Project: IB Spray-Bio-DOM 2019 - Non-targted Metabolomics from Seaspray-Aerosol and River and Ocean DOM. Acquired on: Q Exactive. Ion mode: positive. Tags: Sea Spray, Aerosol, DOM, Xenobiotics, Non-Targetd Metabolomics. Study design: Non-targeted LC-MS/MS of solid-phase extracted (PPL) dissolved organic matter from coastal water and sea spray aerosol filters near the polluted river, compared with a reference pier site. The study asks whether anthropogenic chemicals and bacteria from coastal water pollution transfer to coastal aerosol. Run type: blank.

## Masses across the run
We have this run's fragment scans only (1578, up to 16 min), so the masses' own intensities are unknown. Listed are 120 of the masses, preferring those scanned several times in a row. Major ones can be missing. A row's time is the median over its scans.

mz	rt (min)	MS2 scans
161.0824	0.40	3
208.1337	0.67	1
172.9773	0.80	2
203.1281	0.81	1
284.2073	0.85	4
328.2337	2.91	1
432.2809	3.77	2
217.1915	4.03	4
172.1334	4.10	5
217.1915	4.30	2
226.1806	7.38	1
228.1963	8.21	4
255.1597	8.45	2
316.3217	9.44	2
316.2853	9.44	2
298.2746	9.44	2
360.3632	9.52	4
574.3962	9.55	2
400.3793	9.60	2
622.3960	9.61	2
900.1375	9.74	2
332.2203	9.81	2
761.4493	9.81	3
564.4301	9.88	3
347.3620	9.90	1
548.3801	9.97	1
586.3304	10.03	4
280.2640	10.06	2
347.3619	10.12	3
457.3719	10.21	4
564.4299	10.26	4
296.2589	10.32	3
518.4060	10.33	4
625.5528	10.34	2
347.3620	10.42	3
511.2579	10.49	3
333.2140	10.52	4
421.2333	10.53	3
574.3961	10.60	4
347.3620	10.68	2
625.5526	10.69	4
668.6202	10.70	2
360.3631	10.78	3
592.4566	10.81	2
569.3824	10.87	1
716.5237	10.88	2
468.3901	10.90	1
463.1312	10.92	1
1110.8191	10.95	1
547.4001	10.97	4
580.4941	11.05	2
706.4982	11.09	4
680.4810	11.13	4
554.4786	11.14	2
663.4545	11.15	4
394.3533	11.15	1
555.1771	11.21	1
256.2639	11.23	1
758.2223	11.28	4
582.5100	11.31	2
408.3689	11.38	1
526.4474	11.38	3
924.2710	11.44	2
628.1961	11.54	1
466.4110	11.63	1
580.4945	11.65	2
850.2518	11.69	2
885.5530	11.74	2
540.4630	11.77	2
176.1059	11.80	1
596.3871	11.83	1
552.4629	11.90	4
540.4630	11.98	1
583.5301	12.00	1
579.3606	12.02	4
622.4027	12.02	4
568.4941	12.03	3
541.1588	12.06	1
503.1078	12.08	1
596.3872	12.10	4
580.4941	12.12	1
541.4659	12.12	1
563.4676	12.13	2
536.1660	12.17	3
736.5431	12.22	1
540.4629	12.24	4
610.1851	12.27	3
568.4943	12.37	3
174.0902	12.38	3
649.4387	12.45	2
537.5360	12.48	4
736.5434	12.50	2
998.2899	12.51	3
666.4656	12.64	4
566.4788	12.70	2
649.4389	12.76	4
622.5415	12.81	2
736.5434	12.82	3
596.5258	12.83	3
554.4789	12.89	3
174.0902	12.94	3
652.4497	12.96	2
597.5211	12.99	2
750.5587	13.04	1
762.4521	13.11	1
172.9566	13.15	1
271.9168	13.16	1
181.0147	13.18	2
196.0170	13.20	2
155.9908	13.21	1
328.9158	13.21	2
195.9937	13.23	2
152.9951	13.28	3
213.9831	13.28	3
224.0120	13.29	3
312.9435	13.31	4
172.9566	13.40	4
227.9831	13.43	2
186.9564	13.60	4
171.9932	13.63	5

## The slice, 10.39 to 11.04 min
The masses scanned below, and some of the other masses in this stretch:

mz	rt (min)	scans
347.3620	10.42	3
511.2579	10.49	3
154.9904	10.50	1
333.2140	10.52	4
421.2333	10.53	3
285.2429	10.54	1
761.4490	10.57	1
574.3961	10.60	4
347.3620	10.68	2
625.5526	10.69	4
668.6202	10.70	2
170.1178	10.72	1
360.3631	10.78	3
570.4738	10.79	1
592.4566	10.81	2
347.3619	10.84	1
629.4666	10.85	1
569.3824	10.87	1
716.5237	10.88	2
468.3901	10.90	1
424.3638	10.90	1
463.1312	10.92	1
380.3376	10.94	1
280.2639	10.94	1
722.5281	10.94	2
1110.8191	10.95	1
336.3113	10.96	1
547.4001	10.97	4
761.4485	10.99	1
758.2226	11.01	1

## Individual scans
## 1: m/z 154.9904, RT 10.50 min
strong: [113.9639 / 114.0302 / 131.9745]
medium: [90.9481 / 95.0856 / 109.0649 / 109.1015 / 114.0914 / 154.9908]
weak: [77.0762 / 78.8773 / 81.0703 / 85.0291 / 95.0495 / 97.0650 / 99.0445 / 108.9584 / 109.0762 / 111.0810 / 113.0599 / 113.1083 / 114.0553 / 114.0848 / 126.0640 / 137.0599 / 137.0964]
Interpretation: Likely iron adduct ion: FeC4H7N2O+. Estimated probability 0.92.

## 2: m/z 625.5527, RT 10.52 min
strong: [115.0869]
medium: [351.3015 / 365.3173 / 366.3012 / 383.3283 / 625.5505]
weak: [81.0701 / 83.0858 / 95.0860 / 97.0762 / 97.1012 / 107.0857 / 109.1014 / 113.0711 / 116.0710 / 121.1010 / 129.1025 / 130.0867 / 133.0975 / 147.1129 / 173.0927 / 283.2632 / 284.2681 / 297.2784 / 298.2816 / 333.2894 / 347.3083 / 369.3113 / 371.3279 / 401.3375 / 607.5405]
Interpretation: Ion C37H73N2O5+, likely [M+H]+ of C37H72N2O5; structure open. Estimated probability 1.00.
Peaks:
  115.0869: C5H11N2O+
  116.0710: C5H10NO2+
  130.0867: C6H12NO2+
  351.3015: C21H39N2O2+
  365.3173: C22H41N2O2+
  366.3012: C22H40NO3+
  383.3283: C22H43N2O3+
  625.5505: precursor
Candidates for C37H72N2O5 [M+H]+, with the chance of each:
  Ornithine-containing lipid, CC(C)CCCCCCCCCCCC(=O)OC(CCCCCCCCCCCC(C)C)CC(=O)NC(CCCN)C(=O)O: 14%
  CCCCCCCCCCCCCCCC(=O)OC(CCCCCCCC)CCCCCCC(=O)NC(CCCN)C(=O)O: 4%
  none of these: 82%

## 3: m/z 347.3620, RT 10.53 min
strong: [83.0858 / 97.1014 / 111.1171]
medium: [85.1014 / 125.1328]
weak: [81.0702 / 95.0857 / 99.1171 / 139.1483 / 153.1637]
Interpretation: Low-mass fragments fit 139.1483 C10H19+, 125.1328 C9H17+, 111.1171 C8H15+, 97.1014 C7H13+, 95.0857 C7H11+, 85.1014 C6H13+, 83.0858 C6H11+, 81.0702 C6H9+. No formula scored well. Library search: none.

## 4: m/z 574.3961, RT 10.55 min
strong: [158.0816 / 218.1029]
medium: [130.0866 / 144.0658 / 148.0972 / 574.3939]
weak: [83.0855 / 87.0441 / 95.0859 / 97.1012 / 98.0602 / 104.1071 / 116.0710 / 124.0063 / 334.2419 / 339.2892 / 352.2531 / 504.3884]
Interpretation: Low-mass fragments fit 158.0816 C7H12NO3+, 148.0972 C6H14NO3+, 144.0658 C6H10NO3+, 130.0866 C6H12NO2+, 116.0710 C5H10NO2+, 104.1071 C5H14NO+, 98.0602 C5H8NO+. No formula scored well. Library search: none.

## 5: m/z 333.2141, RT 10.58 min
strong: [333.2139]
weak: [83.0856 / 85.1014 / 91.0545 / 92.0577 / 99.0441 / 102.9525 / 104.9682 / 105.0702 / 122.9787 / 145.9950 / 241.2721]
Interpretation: Low-mass fragments fit 91.0545 C7H7+, 85.1014 C6H13+. Often a marker: 91.0545 (benzyl or tropylium); isomers are possible. No formula scored well. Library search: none.

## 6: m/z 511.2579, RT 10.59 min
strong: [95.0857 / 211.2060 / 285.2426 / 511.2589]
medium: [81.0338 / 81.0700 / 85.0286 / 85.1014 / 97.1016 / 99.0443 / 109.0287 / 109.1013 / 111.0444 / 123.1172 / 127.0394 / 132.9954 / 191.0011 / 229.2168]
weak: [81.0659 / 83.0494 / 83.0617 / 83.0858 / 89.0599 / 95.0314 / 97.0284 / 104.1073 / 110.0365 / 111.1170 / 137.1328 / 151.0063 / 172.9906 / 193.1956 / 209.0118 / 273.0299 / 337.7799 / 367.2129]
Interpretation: Likely the lipid SQMG 14:0 (C23H44O11S, [M+H-H2O]+). Estimated probability 0.75.
Peaks:
  81.0338: C5H5O+
  81.0700: C6H9+
  83.0494: C5H7O+
  83.0858: C6H11+
  85.0286: C4H5O2+
  85.1014: C6H13+
  95.0857: C7H11+
  97.0284: C5H5O2+
  97.1016: C7H13+
  99.0443: C5H7O2+
  109.0287: C6H5O2+
  109.1013: C8H13+
  111.0444: C6H7O2+
  111.1170: C8H15+
  123.1172: C9H15+
  127.0394: C6H7O3+
  132.9954: C4H5O3S+
  137.1328: C10H17+
  151.0063: C4H7O4S+
  172.9906: C6H5O4S+
  191.0011: C6H7O5S+
  193.1956: C14H25+
  209.0118: C6H9O6S+
  211.2060: C14H27O+
  229.2168: C14H29O2+
  285.2426: C17H33O3+
  367.2129: C20H31O6+
  511.2589: precursor

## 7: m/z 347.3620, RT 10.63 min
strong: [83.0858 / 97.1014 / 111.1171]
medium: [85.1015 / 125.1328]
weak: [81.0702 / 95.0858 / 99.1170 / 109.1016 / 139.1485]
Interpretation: Low-mass fragments fit 139.1485 C10H19+, 125.1328 C9H17+, 111.1171 C8H15+, 97.1014 C7H13+, 85.1015 C6H13+, 83.0858 C6H11+, 81.0702 C6H9+. No formula scored well. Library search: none.

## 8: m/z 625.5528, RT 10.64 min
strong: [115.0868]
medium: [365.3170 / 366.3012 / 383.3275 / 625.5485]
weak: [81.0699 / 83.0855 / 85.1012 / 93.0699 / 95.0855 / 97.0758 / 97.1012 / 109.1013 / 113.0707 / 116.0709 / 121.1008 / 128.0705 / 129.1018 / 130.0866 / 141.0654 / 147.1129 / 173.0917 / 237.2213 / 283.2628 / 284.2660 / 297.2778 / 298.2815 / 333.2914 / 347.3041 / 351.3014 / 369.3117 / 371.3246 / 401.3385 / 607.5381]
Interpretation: Ion C37H73N2O5+, likely [M+H]+ of C37H72N2O5; structure open. Estimated probability 0.99.
Peaks:
  97.1012: C7H13+
  115.0868: C5H11N2O+
  116.0709: C5H10NO2+
  130.0866: C6H12NO2+
  333.2914: C21H37N2O+
  351.3014: C21H39N2O2+
  365.3170: C22H41N2O2+
  366.3012: C22H40NO3+
  369.3117: C21H41N2O3+
  383.3275: C22H43N2O3+
  401.3385: C22H45N2O4+
  625.5485: precursor
Candidates for C37H72N2O5 [M+H]+, with the chance of each:
  Ornithine-containing lipid, CC(C)CCCCCCCCCCCC(=O)OC(CCCCCCCCCCCC(C)C)CC(=O)NC(CCCN)C(=O)O: 14%
  CCCCCCCCCCCCCCCC(=O)OC(CCCCCCCC)CCCCCCC(=O)NC(CCCN)C(=O)O: 4%
  none of these: 82%

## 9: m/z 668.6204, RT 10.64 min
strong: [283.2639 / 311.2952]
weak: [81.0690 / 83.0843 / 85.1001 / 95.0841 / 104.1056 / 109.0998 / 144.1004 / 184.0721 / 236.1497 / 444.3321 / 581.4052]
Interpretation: Ion C41H82NO5+, likely [M]+ of C41H82NO5; structure open. A better scan would help confirm this. Estimated probability 0.85.
Peaks:
  236.1497: C10H22NO5+
  283.2639: C18H35O2+
  311.2952: C20H39O2+
Candidates for C41H82NO5 [M]+, with the chance of each:
  CCCCCCCCCCCCCCCCCC(=O)OCC[N+](C)(CCO)CCOC(=O)CCCCCCCCCCCCCCC (in silico): 18%
  none of these: 82%

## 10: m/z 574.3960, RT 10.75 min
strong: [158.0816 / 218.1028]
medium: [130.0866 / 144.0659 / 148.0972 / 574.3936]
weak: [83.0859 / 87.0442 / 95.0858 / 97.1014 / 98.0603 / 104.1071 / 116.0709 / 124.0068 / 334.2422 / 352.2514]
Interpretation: The ion is C30H56NO9+. A better scan would help confirm this. Estimated probability 0.92.
Peaks:
  158.0816: C7H12NO3+
  218.1028: C9H16NO5+
  574.3936: precursor

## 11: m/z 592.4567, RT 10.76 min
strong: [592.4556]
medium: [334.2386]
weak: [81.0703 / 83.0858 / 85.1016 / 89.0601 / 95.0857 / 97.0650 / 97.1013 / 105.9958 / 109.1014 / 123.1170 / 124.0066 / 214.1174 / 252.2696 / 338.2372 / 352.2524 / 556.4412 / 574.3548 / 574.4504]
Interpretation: The ion is C33H63NNaO6+. This ion alone may not settle the call.

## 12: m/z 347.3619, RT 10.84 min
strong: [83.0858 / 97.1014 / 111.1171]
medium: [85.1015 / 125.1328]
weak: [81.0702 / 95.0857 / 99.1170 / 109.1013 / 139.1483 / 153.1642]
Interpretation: Low-mass fragments fit 125.1328 C9H17+, 111.1171 C8H15+, 97.1014 C7H13+, 85.1015 C6H13+, 83.0858 C6H11+, 81.0702 C6H9+. No formula scored well. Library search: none.

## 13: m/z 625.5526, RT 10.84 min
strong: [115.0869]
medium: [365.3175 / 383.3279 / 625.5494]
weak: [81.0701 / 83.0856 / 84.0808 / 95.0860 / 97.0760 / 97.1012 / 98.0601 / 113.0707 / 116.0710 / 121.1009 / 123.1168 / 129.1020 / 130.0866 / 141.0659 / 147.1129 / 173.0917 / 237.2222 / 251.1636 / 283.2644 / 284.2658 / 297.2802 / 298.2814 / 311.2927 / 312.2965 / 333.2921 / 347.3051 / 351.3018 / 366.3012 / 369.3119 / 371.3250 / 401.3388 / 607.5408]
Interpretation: Ion C37H73N2O5+, likely [M+H]+ of C37H72N2O5; structure open. Estimated probability 0.99. Likely class: Carboxylic acids and derivatives.
Peaks:
  95.0860: C7H11+
  115.0869: C5H11N2O+
  116.0710: C5H10NO2+
  130.0866: C6H12NO2+
  283.2644: C18H35O2+
  297.2802: C19H37O2+
  351.3018: C21H39N2O2+
  365.3175: C22H41N2O2+
  366.3012: C22H40NO3+
  369.3119: C21H41N2O3+
  383.3279: C22H43N2O3+
  401.3388: C22H45N2O4+
  607.5408: C37H71N2O4+
  625.5494: precursor
Candidates for C37H72N2O5 [M+H]+, with the chance of each:
  Ornithine-containing lipid, CC(C)CCCCCCCCCCCC(=O)OC(CCCCCCCCCCCC(C)C)CC(=O)NC(CCCN)C(=O)O: 14%
  CCCCCCCCCCCCCCCC(=O)OC(CCCCCCCC)CCCCCCC(=O)NC(CCCN)C(=O)O: 4%
  none of these: 82%

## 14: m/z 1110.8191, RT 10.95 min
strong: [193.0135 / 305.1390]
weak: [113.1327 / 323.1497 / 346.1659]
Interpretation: [2M+NH4]+ of C33H54O6; a weak lead is tris(2-methylheptyl) benzene-1,2,4-tricarboxylate, CCCCCC(C)COC(=O)c1ccc(C(=O)OCC(C)CCCCC)c(C(=O)OCC(C)CCCCC)c1 or something close to it. Estimated probability 0.51. Likely class: Benzene and substituted derivatives. This ion alone may not settle the call.
Peaks:
  113.1327: C8H17+
  193.0135: C9H5O5+
  305.1390: C17H21O5+
  323.1497: C17H23O6+
  346.1659: C19H24NO5+

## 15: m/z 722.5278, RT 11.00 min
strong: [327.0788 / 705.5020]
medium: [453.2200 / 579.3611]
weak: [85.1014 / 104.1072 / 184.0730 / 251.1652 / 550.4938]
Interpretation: Tentative composition C45H73NO4P+. Estimated probability 0.51.
Peaks:
  85.1014: C6H13+
  327.0788: C18H16O4P+
  453.2200: C27H34O4P+
  579.3611: C36H52O4P+
  705.5020: C45H70O4P+
Candidates for C45H69O4P [M+NH4]+, with the chance of each:
  tris(4-nonylphenyl) phosphate, CCCCCCCCCc1ccc(OP(=O)(Oc2ccc(CCCCCCCCC)cc2)Oc2ccc(CCCCCCCCC)cc2)cc1: 20%
  tris(2-nonylphenyl) phosphate, CCCCCCCCCc1ccccc1OP(=O)(Oc1ccccc1CCCCCCCCC)Oc1ccccc1CCCCCCCCC: 5%
  (3-nonylphenyl) bis(4-nonylphenyl) phosphate, CCCCCCCCCc1ccc(OP(=O)(Oc2ccc(CCCCCCCCC)cc2)Oc2cccc(CCCCCCCCC)c2)cc1: 3%
  CC(C)CCCCCCc1ccc(OP(=O)(Oc2ccc(CCCCCCC(C)C)cc2)Oc2ccc(CCCCCCC(C)C)cc2)cc1 (in silico): 3%
  none of these: 69%

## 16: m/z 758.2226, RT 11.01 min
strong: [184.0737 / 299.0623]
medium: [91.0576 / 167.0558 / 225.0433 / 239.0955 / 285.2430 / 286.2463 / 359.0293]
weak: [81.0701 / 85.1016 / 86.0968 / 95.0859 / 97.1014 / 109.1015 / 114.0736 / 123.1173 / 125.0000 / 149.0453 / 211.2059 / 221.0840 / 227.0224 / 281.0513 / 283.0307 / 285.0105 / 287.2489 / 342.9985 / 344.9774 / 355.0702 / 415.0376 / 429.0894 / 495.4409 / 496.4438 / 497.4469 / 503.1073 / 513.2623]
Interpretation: Reads as siloxane background ion. A better scan would help confirm this. Estimated probability 0.93.

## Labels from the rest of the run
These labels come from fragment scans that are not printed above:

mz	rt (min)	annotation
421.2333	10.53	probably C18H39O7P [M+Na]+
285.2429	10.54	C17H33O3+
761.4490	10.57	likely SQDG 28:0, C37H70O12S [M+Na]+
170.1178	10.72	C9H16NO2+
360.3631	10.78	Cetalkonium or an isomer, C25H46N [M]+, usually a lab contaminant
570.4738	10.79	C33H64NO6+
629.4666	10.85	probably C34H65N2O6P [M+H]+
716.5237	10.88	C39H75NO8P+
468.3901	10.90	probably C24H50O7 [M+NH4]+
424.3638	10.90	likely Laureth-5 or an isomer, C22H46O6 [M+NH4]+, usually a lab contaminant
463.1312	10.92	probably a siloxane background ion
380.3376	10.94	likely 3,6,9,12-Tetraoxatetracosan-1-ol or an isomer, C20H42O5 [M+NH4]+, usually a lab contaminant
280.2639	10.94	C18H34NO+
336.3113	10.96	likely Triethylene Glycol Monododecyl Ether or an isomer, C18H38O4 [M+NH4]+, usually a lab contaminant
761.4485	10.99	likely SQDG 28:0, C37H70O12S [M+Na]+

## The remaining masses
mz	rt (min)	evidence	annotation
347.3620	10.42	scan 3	no label
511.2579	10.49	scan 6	likely SQMG 14:0, C23H44O11S [M+H-H2O]+
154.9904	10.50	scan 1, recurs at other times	probably an iron adduct ion (perhaps background, or a peak's tail)
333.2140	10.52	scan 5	no label
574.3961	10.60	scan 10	probably C30H56NO9+
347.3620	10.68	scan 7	no label
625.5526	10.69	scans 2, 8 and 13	probably C37H72N2O5 [M+H]+
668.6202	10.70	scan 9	probably C41H82NO5 [M]+
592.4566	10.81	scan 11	probably C33H63NNaO6+
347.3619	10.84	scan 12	no label
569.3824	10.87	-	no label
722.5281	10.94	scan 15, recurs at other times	tentatively C45H73NO4P+ (perhaps background, or a peak's tail)
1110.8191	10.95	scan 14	tentatively tris(2-methylheptyl) benzene-1,2,4-tricarboxylate or an isomer, C33H54O6 [2M+NH4]+, usually a lab contaminant
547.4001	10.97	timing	probably [M+H]+ of the molecule that gives 1110.8191 (C33H54O6), usually a lab contaminant
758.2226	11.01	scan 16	probably a siloxane background ion

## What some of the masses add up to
- At 10.95 min, 2 masses probably come from one molecule, tentatively tris(2-methylheptyl) benzene-1,2,4-tricarboxylate or an isomer (C33H54O6), usually a lab contaminant: 1110.8191 [2M+NH4]+ and 547.4001 [M+H]+.